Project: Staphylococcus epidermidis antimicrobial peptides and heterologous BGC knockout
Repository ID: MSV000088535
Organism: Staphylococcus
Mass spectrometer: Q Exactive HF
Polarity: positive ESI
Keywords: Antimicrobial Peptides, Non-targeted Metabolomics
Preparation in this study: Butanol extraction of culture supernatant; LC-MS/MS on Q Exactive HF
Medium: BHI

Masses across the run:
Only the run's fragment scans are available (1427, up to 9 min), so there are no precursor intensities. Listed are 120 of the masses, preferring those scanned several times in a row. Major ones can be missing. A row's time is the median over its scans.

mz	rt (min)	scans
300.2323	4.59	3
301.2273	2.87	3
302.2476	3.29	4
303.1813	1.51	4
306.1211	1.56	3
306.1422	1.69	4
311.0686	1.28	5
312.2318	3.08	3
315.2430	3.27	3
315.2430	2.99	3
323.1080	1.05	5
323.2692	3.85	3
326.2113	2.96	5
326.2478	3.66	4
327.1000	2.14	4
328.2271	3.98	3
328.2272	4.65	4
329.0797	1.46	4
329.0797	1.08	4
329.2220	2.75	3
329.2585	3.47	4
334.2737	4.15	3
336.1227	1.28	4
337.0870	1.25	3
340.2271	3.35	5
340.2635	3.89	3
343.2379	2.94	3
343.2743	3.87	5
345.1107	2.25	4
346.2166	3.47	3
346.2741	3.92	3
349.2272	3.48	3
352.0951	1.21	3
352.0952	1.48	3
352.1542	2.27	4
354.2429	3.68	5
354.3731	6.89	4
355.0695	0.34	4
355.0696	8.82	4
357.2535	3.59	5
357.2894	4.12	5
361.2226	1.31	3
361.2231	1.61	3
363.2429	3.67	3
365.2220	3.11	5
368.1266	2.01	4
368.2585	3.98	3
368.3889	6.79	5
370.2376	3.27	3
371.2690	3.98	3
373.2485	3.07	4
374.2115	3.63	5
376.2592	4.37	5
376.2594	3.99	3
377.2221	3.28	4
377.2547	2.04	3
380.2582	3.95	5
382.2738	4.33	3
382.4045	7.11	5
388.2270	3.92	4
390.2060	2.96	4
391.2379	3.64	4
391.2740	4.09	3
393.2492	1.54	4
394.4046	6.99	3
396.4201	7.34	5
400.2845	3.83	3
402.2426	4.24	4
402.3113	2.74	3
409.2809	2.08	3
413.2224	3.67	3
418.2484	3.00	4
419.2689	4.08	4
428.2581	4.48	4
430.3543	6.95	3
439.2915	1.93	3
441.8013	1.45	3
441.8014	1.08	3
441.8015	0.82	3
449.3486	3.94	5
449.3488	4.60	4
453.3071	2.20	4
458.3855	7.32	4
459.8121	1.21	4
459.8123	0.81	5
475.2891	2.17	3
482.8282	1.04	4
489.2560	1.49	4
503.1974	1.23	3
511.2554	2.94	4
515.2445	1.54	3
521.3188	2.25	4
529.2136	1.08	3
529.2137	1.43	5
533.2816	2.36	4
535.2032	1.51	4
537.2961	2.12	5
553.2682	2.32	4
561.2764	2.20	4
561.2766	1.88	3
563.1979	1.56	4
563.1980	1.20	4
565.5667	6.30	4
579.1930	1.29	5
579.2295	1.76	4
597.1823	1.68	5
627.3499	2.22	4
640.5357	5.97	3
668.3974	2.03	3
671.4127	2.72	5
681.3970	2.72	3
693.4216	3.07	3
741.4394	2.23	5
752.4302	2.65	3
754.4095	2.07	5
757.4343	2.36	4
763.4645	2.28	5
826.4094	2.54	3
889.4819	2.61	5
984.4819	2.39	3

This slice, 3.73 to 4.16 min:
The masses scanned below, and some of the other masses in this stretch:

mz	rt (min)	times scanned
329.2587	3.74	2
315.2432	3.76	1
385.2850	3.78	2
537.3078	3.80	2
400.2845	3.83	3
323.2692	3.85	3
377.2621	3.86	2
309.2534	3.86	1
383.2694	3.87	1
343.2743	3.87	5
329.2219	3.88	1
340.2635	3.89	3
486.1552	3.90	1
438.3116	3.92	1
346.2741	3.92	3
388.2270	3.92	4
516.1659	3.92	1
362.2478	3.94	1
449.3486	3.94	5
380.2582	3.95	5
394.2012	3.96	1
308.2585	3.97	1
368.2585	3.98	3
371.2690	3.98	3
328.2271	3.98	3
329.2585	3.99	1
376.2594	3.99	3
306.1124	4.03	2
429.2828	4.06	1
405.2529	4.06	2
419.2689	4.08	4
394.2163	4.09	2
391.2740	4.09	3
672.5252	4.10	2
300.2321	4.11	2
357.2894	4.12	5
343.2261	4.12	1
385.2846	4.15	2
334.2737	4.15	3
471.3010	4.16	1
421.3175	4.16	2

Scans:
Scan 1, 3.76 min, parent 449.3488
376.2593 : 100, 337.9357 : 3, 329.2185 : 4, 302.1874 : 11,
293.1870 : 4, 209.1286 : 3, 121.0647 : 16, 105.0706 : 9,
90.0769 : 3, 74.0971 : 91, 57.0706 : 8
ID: Fragments with one fitting formula: 121.0647 C8H9O+, 105.0706 C8H9+, 74.0971 C4H12N+.

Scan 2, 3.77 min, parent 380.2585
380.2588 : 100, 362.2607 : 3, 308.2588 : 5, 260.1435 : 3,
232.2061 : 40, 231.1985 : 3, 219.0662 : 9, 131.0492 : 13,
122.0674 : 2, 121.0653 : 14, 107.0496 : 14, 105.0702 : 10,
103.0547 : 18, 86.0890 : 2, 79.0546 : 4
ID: Composition C25H34NO2+; not identified further. Estimated probability 0.99.
Peaks:
- 380.2588 C25H34NO2+ precursor
- 232.2061 C16H26N+
- 131.0492 C9H7O+
- 121.0653 C8H9O+
- 107.0496 C7H7O+
- 105.0702 C8H9+
- 103.0547 C8H7+
- 79.0546 C6H7+

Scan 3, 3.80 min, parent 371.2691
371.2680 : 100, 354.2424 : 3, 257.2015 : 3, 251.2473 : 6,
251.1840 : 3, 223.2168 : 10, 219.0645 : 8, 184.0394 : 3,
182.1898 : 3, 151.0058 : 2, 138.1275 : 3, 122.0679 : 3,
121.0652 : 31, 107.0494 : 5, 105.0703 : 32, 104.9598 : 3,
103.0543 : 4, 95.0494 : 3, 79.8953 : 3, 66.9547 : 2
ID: Tentative formulas, best first: C23H35N2O2+ 0.95. If right, neutral C23H34N2O2, [M+H]+. Assuming C23H35N2O2+: assigned product ions: 257.2015 C17H25N2+, 223.2168 C14H27N2+, 184.0394 C11H6NO2+, 138.1275 C9H16N+, 121.0652 C8H9O+, 107.0494 C7H7O+, 105.0703 C8H9+, 103.0543 C8H7+, 95.0494 C6H7O+.

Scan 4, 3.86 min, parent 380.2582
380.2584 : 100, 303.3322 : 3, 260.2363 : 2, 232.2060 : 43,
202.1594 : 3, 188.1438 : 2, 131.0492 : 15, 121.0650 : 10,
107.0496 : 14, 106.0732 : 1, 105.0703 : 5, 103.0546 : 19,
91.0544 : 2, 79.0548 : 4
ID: Composition C25H34NO2+; not identified further. Estimated probability 0.99.
Peaks:
- 380.2584 C25H34NO2+ precursor
- 232.2060 C16H26N+
- 202.1594 C14H20N+
- 188.1438 C13H18N+
- 131.0492 C9H7O+
- 121.0650 C8H9O+
- 107.0496 C7H7O+
- 105.0703 C8H9+
- 103.0546 C8H7+
- 91.0544 C7H7+
- 79.0548 C6H7+

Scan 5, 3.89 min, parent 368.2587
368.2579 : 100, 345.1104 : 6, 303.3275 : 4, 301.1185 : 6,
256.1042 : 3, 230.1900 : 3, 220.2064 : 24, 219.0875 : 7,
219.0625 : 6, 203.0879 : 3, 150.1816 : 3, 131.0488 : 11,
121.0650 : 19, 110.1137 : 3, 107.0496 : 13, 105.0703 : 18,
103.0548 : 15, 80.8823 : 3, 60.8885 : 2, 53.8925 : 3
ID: Likely formula C24H33NO2 ([M+H]+, ion C24H34NO2+). Estimated probability 0.83.
Peaks:
- 368.2579 C24H34NO2+ precursor
- 230.1900 C16H24N+
- 220.2064 C15H26N+
- 131.0488 C9H7O+
- 121.0650 C8H9O+
- 107.0496 C7H7O+
- 105.0703 C8H9+
- 103.0548 C8H7+

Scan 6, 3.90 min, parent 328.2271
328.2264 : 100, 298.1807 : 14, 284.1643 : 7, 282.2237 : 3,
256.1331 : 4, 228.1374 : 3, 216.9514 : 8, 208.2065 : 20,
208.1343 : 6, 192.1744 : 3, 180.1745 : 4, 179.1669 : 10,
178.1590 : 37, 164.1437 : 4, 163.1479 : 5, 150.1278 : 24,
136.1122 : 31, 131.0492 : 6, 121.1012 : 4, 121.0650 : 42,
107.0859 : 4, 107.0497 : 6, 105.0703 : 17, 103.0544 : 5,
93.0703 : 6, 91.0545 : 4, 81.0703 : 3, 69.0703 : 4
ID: Composition C21H30NO2+; not identified further. A better scan would help confirm this. Estimated probability 0.97.
Peaks:
- 328.2264 C21H30NO2+ precursor
- 298.1807 C19H24NO2+ (loss of C2H6)
- 284.1643 C18H22NO2+ (loss of C3H8)
- 256.1331 C16H18NO2+ (loss of C5H12)
- 208.2065 C14H26N+
- 208.1343 C12H18NO2+
- 192.1744 C13H22N+
- 180.1745 C12H22N+
- 178.1590 C12H20N+
- 164.1437 C11H18N+
- 163.1479 C12H19+
- 150.1278 C10H16N+
- 136.1122 C9H14N+
- 131.0492 C9H7O+
- 121.1012 C9H13+
- 121.0650 C8H9O+
- 107.0859 C8H11+
- 107.0497 C7H7O+
- 105.0703 C8H9+
- 103.0544 C8H7+
- 93.0703 C7H9+
- 91.0545 C7H7+
- 81.0703 C6H9+
- 69.0703 C5H9+

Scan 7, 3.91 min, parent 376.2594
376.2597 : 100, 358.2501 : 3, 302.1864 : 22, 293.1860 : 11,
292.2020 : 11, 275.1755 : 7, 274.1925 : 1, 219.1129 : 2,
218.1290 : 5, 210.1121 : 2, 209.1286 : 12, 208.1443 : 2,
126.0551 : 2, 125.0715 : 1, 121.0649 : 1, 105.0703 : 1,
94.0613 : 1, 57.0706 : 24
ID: [M+H]+ of C21H33N3O3, probably CC(C)(C)C(=O)Nc1cc(NC(=O)C(C)(C)C)cc(NC(=O)C(C)(C)C)c1. Estimated probability 0.75.
Peaks:
- 376.2597 C21H34N3O3+ precursor
- 358.2501 C21H32N3O2+ (loss of H2O)
- 302.1864 C17H24N3O2+ (loss of C4H10O)
- 293.1860 C16H25N2O3+ (loss of C5H9N)
- 292.2020 C16H26N3O2+ (piece *Nc1cc(NC(=O)C(C)(C)C)cc(NC(=O)C(C)(C)C)c1)
- 275.1755 C16H23N2O2+ (piece *c1cc(NC(=O)C(C)(C)C)cc(NC(=O)C(C)(C)C)c1)
- 219.1129 C12H15N2O2+
- 218.1290 C12H16N3O+
- 210.1121 C11H16NO3+
- 209.1286 C11H17N2O2+
- 208.1443 C11H18N3O+
- 126.0551 C6H8NO2+
- 125.0715 C6H9N2O+
- 57.0706 C4H9+ (piece *C(C)(C)C)
Structure candidates for C21H33N3O3 [M+H]+, most likely first:
- 75% CC(C)(C)C(=O)Nc1cc(NC(=O)C(C)(C)C)cc(NC(=O)C(C)(C)C)c1
- 25% none of these

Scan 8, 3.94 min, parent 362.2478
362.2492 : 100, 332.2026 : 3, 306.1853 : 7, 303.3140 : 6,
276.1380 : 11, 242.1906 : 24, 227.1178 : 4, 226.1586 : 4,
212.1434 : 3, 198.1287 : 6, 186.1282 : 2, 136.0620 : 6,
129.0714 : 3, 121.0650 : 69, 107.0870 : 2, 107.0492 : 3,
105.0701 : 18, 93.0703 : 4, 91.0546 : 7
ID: Composition C25H32NO+; not identified further. Estimated probability 0.99.
Peaks:
- 362.2492 C25H32NO+ precursor
- 332.2026 C23H26NO+ (loss of C2H6)
- 306.1853 C21H24NO+ (loss of C4H8)
- 242.1906 C17H24N+
- 212.1434 C15H18N+
- 198.1287 C14H16N+
- 121.0650 C8H9O+
- 107.0492 C7H7O+
- 105.0701 C8H9+
- 93.0703 C7H9+
- 91.0546 C7H7+

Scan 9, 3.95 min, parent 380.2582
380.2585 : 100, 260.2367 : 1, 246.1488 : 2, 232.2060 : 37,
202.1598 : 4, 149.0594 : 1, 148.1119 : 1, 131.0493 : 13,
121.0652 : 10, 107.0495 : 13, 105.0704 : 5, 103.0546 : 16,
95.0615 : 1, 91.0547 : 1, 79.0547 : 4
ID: Composition C25H34NO2+; not identified further. Estimated probability 0.99.
Peaks:
- 380.2585 C25H34NO2+ precursor
- 246.1488 C15H20NO2+
- 232.2060 C16H26N+
- 202.1598 C14H20N+
- 131.0493 C9H7O+
- 121.0652 C8H9O+
- 107.0495 C7H7O+
- 105.0704 C8H9+
- 103.0546 C8H7+
- 79.0547 C6H7+

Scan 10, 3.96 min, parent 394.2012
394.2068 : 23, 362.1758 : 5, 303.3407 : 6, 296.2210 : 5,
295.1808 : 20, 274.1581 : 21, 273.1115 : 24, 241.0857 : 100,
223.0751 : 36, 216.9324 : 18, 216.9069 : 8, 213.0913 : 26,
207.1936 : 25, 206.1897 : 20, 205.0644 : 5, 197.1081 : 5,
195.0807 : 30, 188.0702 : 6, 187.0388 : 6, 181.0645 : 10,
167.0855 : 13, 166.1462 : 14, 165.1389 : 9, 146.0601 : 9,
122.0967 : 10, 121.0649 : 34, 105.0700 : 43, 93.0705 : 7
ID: Ion formula probably C24H28NO4+. Estimated probability 0.80.
Peaks:
- 394.2068 C24H28NO4+ precursor
- 362.1758 C23H24NO3+ (loss of CH4O)
- 241.0857 C15H13O3+
- 223.0751 C15H11O2+
- 213.0913 C14H13O2+
- 205.0644 C15H9O+
- 195.0807 C14H11O+
- 188.0702 C11H10NO2+
- 187.0388 C11H7O3+
- 181.0645 C13H9O+
- 167.0855 C13H11+
- 146.0601 C9H8NO+
- 122.0967 C8H12N+
- 121.0649 C8H9O+
- 105.0700 C8H9+
- 93.0705 C7H9+

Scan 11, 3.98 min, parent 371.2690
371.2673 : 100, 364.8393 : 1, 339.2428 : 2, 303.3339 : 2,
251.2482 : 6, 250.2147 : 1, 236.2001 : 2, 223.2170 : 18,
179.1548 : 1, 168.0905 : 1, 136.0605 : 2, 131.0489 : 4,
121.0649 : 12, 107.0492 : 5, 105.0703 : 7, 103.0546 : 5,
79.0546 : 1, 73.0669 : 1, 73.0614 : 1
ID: Tentative formulas, best first: C23H35N2O2+ 0.84. If right, neutral C23H34N2O2, [M+H]+. Assuming C23H35N2O2+: fragments: 251.2482 C16H31N2+, 223.2170 C14H27N2+, 179.1548 C11H19N2+, 131.0489 C9H7O+, 121.0649 C8H9O+, 107.0492 C7H7O+, 105.0703 C8H9+, 103.0546 C8H7+, 79.0546 C6H7+. Precursor loses CH4O to 339.2428.

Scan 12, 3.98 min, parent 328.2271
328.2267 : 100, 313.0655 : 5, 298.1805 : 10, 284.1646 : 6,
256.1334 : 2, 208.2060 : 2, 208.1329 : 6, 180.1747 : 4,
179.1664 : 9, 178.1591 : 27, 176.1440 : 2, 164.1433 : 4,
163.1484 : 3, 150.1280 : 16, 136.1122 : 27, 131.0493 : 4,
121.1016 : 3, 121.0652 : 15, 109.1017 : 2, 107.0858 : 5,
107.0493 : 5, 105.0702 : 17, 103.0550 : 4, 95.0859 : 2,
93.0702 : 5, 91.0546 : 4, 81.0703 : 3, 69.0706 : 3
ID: Composition C21H30NO2+; not identified further. Estimated probability 1.00.
Peaks:
- 328.2267 C21H30NO2+ precursor
- 298.1805 C19H24NO2+ (loss of C2H6)
- 284.1646 C18H22NO2+ (loss of C3H8)
- 256.1334 C16H18NO2+ (loss of C5H12)
- 208.2060 C14H26N+
- 208.1329 C12H18NO2+
- 180.1747 C12H22N+
- 178.1591 C12H20N+
- 176.1440 C12H18N+
- 164.1433 C11H18N+
- 163.1484 C12H19+
- 150.1280 C10H16N+
- 136.1122 C9H14N+
- 131.0493 C9H7O+
- 121.1016 C9H13+
- 121.0652 C8H9O+
- 109.1017 C8H13+
- 107.0858 C8H11+
- 107.0493 C7H7O+
- 105.0702 C8H9+
- 103.0550 C8H7+
- 95.0859 C7H11+
- 93.0702 C7H9+
- 91.0546 C7H7+
- 81.0703 C6H9+
- 69.0706 C5H9+

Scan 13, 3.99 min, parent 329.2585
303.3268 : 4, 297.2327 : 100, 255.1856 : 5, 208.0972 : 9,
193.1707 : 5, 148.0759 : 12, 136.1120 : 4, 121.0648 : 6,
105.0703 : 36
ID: Composition C21H33N2O+; not identified further. Estimated probability 0.98.
Peaks:
- 297.2327 C20H29N2+ (loss of CH4O)
- 255.1856 C17H23N2+ (loss of C4H10O)
- 193.1707 C12H21N2+
- 148.0759 C9H10NO+
- 121.0648 C8H9O+
- 105.0703 C8H9+
Structure candidates for C21H32N2O [M+H]+, most likely first:
- 7% CCCC12CN3CC(CCC)(CN(C1)C3c1cccc(C)c1)C2O
- 5% CCCC12CN3CC(CCC)(CN(C1)C3c1ccccc1C)C2O
- 5% CCCC12CN3CC(CCC)(CN(C1)C3c1ccc(C)cc1)C2O
- 83% none of these

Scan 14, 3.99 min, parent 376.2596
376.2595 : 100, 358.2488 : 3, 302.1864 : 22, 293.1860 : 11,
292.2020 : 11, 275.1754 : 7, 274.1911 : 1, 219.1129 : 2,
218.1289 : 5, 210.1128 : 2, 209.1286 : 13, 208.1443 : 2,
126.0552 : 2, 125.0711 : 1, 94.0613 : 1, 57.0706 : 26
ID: [M+H]+ of C21H33N3O3, probably CC(C)(C)C(=O)Nc1cc(NC(=O)C(C)(C)C)cc(NC(=O)C(C)(C)C)c1. Estimated probability 0.75.
Peaks:
- 376.2595 C21H34N3O3+ precursor
- 358.2488 C21H32N3O2+ (loss of H2O)
- 302.1864 C17H24N3O2+ (loss of C4H10O)
- 293.1860 C16H25N2O3+ (loss of C5H9N)
- 292.2020 C16H26N3O2+ (piece *Nc1cc(NC(=O)C(C)(C)C)cc(NC(=O)C(C)(C)C)c1)
- 275.1754 C16H23N2O2+ (piece *c1cc(NC(=O)C(C)(C)C)cc(NC(=O)C(C)(C)C)c1)
- 219.1129 C12H15N2O2+
- 218.1289 C12H16N3O+
- 210.1128 C11H16NO3+
- 209.1286 C11H17N2O2+
- 208.1443 C11H18N3O+
- 126.0552 C6H8NO2+
- 125.0711 C6H9N2O+
- 57.0706 C4H9+ (piece *C(C)(C)C)
Structure candidates for C21H33N3O3 [M+H]+, most likely first:
- 75% CC(C)(C)C(=O)Nc1cc(NC(=O)C(C)(C)C)cc(NC(=O)C(C)(C)C)c1
- 25% none of these

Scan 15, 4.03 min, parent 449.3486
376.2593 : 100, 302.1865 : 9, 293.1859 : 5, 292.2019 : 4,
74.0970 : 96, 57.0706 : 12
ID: Tentative formulas, best first: C25H45N4O3+ 0.77. If right, neutral C25H44N4O3, [M+H]+. Assuming C25H45N4O3+: fragment formulas: 376.2593 C21H34N3O3+, 293.1859 C16H25N2O3+, 74.0970 C4H12N+, 57.0706 C4H9+.

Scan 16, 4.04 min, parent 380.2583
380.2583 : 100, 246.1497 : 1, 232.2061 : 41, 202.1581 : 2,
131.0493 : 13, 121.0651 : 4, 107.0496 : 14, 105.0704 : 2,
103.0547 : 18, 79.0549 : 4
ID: Composition C25H34NO2+; not identified further. Estimated probability 0.99.
Peaks:
- 380.2583 C25H34NO2+ precursor
- 232.2061 C16H26N+
- 131.0493 C9H7O+
- 121.0651 C8H9O+
- 107.0496 C7H7O+
- 105.0704 C8H9+
- 103.0547 C8H7+
- 79.0549 C6H7+

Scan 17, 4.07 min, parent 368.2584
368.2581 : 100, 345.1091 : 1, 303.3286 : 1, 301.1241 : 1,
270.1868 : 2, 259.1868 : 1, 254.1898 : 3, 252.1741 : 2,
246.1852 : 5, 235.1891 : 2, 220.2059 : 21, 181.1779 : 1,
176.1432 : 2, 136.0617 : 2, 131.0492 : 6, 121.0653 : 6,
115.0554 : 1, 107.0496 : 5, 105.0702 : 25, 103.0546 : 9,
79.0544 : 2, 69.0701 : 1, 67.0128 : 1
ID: Likely formula C24H33NO2 ([M+H]+, ion C24H34NO2+). Estimated probability 0.83.
Peaks:
- 368.2581 C24H34NO2+ precursor
- 270.1868 C18H24NO+ (loss of C6H10O)
- 246.1852 C16H24NO+
- 220.2059 C15H26N+
- 176.1432 C12H18N+
- 131.0492 C9H7O+
- 121.0653 C8H9O+
- 107.0496 C7H7O+
- 105.0702 C8H9+
- 103.0546 C8H7+
- 79.0544 C6H7+

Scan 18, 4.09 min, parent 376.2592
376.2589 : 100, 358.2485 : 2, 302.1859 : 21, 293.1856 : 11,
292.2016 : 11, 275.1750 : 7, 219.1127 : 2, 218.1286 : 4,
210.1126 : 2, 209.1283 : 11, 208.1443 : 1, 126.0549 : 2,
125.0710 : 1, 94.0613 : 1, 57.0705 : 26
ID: [M+H]+ of C21H33N3O3, probably CC(C)(C)C(=O)Nc1cc(NC(=O)C(C)(C)C)cc(NC(=O)C(C)(C)C)c1.

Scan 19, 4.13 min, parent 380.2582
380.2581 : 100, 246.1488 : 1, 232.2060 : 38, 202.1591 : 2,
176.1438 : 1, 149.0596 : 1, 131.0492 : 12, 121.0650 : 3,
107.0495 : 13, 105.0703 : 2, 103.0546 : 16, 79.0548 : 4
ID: Composition C25H34NO2+; not identified further. Estimated probability 0.99.
Peaks:
- 380.2581 C25H34NO2+ precursor
- 232.2060 C16H26N+
- 202.1591 C14H20N+
- 131.0492 C9H7O+
- 121.0650 C8H9O+
- 107.0495 C7H7O+
- 105.0703 C8H9+
- 103.0546 C8H7+
- 79.0548 C6H7+

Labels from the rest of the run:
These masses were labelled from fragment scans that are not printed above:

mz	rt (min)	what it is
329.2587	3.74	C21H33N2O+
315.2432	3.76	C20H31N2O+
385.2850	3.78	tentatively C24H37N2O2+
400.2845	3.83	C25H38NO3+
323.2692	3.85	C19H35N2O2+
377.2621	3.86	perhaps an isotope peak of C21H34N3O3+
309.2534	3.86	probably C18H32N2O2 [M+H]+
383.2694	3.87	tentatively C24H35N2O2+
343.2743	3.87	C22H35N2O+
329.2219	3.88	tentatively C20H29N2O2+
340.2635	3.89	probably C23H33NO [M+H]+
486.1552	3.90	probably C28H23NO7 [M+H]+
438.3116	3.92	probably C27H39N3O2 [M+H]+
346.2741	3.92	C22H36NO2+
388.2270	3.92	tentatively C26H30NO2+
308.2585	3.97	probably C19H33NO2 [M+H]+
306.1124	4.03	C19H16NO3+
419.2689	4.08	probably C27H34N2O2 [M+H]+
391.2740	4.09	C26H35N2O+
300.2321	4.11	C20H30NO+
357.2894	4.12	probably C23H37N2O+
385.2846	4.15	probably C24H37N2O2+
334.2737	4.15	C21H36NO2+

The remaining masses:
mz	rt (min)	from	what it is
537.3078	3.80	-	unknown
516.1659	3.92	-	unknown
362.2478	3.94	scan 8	C25H32NO+
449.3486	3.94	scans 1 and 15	unknown
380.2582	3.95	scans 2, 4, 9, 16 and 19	C25H34NO2+
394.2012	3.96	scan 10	tentatively C24H28NO4+
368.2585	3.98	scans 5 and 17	probably C24H33NO2 [M+H]+
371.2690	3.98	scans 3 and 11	unknown
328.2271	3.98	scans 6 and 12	probably C21H30NO2+
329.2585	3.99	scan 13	C21H33N2O+
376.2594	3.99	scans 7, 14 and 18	likely CC(C)(C)C(=O)Nc1cc(NC(=O)C(C)(C)C)cc(NC(=O)C(C)(C)C)c1, C21H33N3O3 [M+H]+, usually a lab contaminant
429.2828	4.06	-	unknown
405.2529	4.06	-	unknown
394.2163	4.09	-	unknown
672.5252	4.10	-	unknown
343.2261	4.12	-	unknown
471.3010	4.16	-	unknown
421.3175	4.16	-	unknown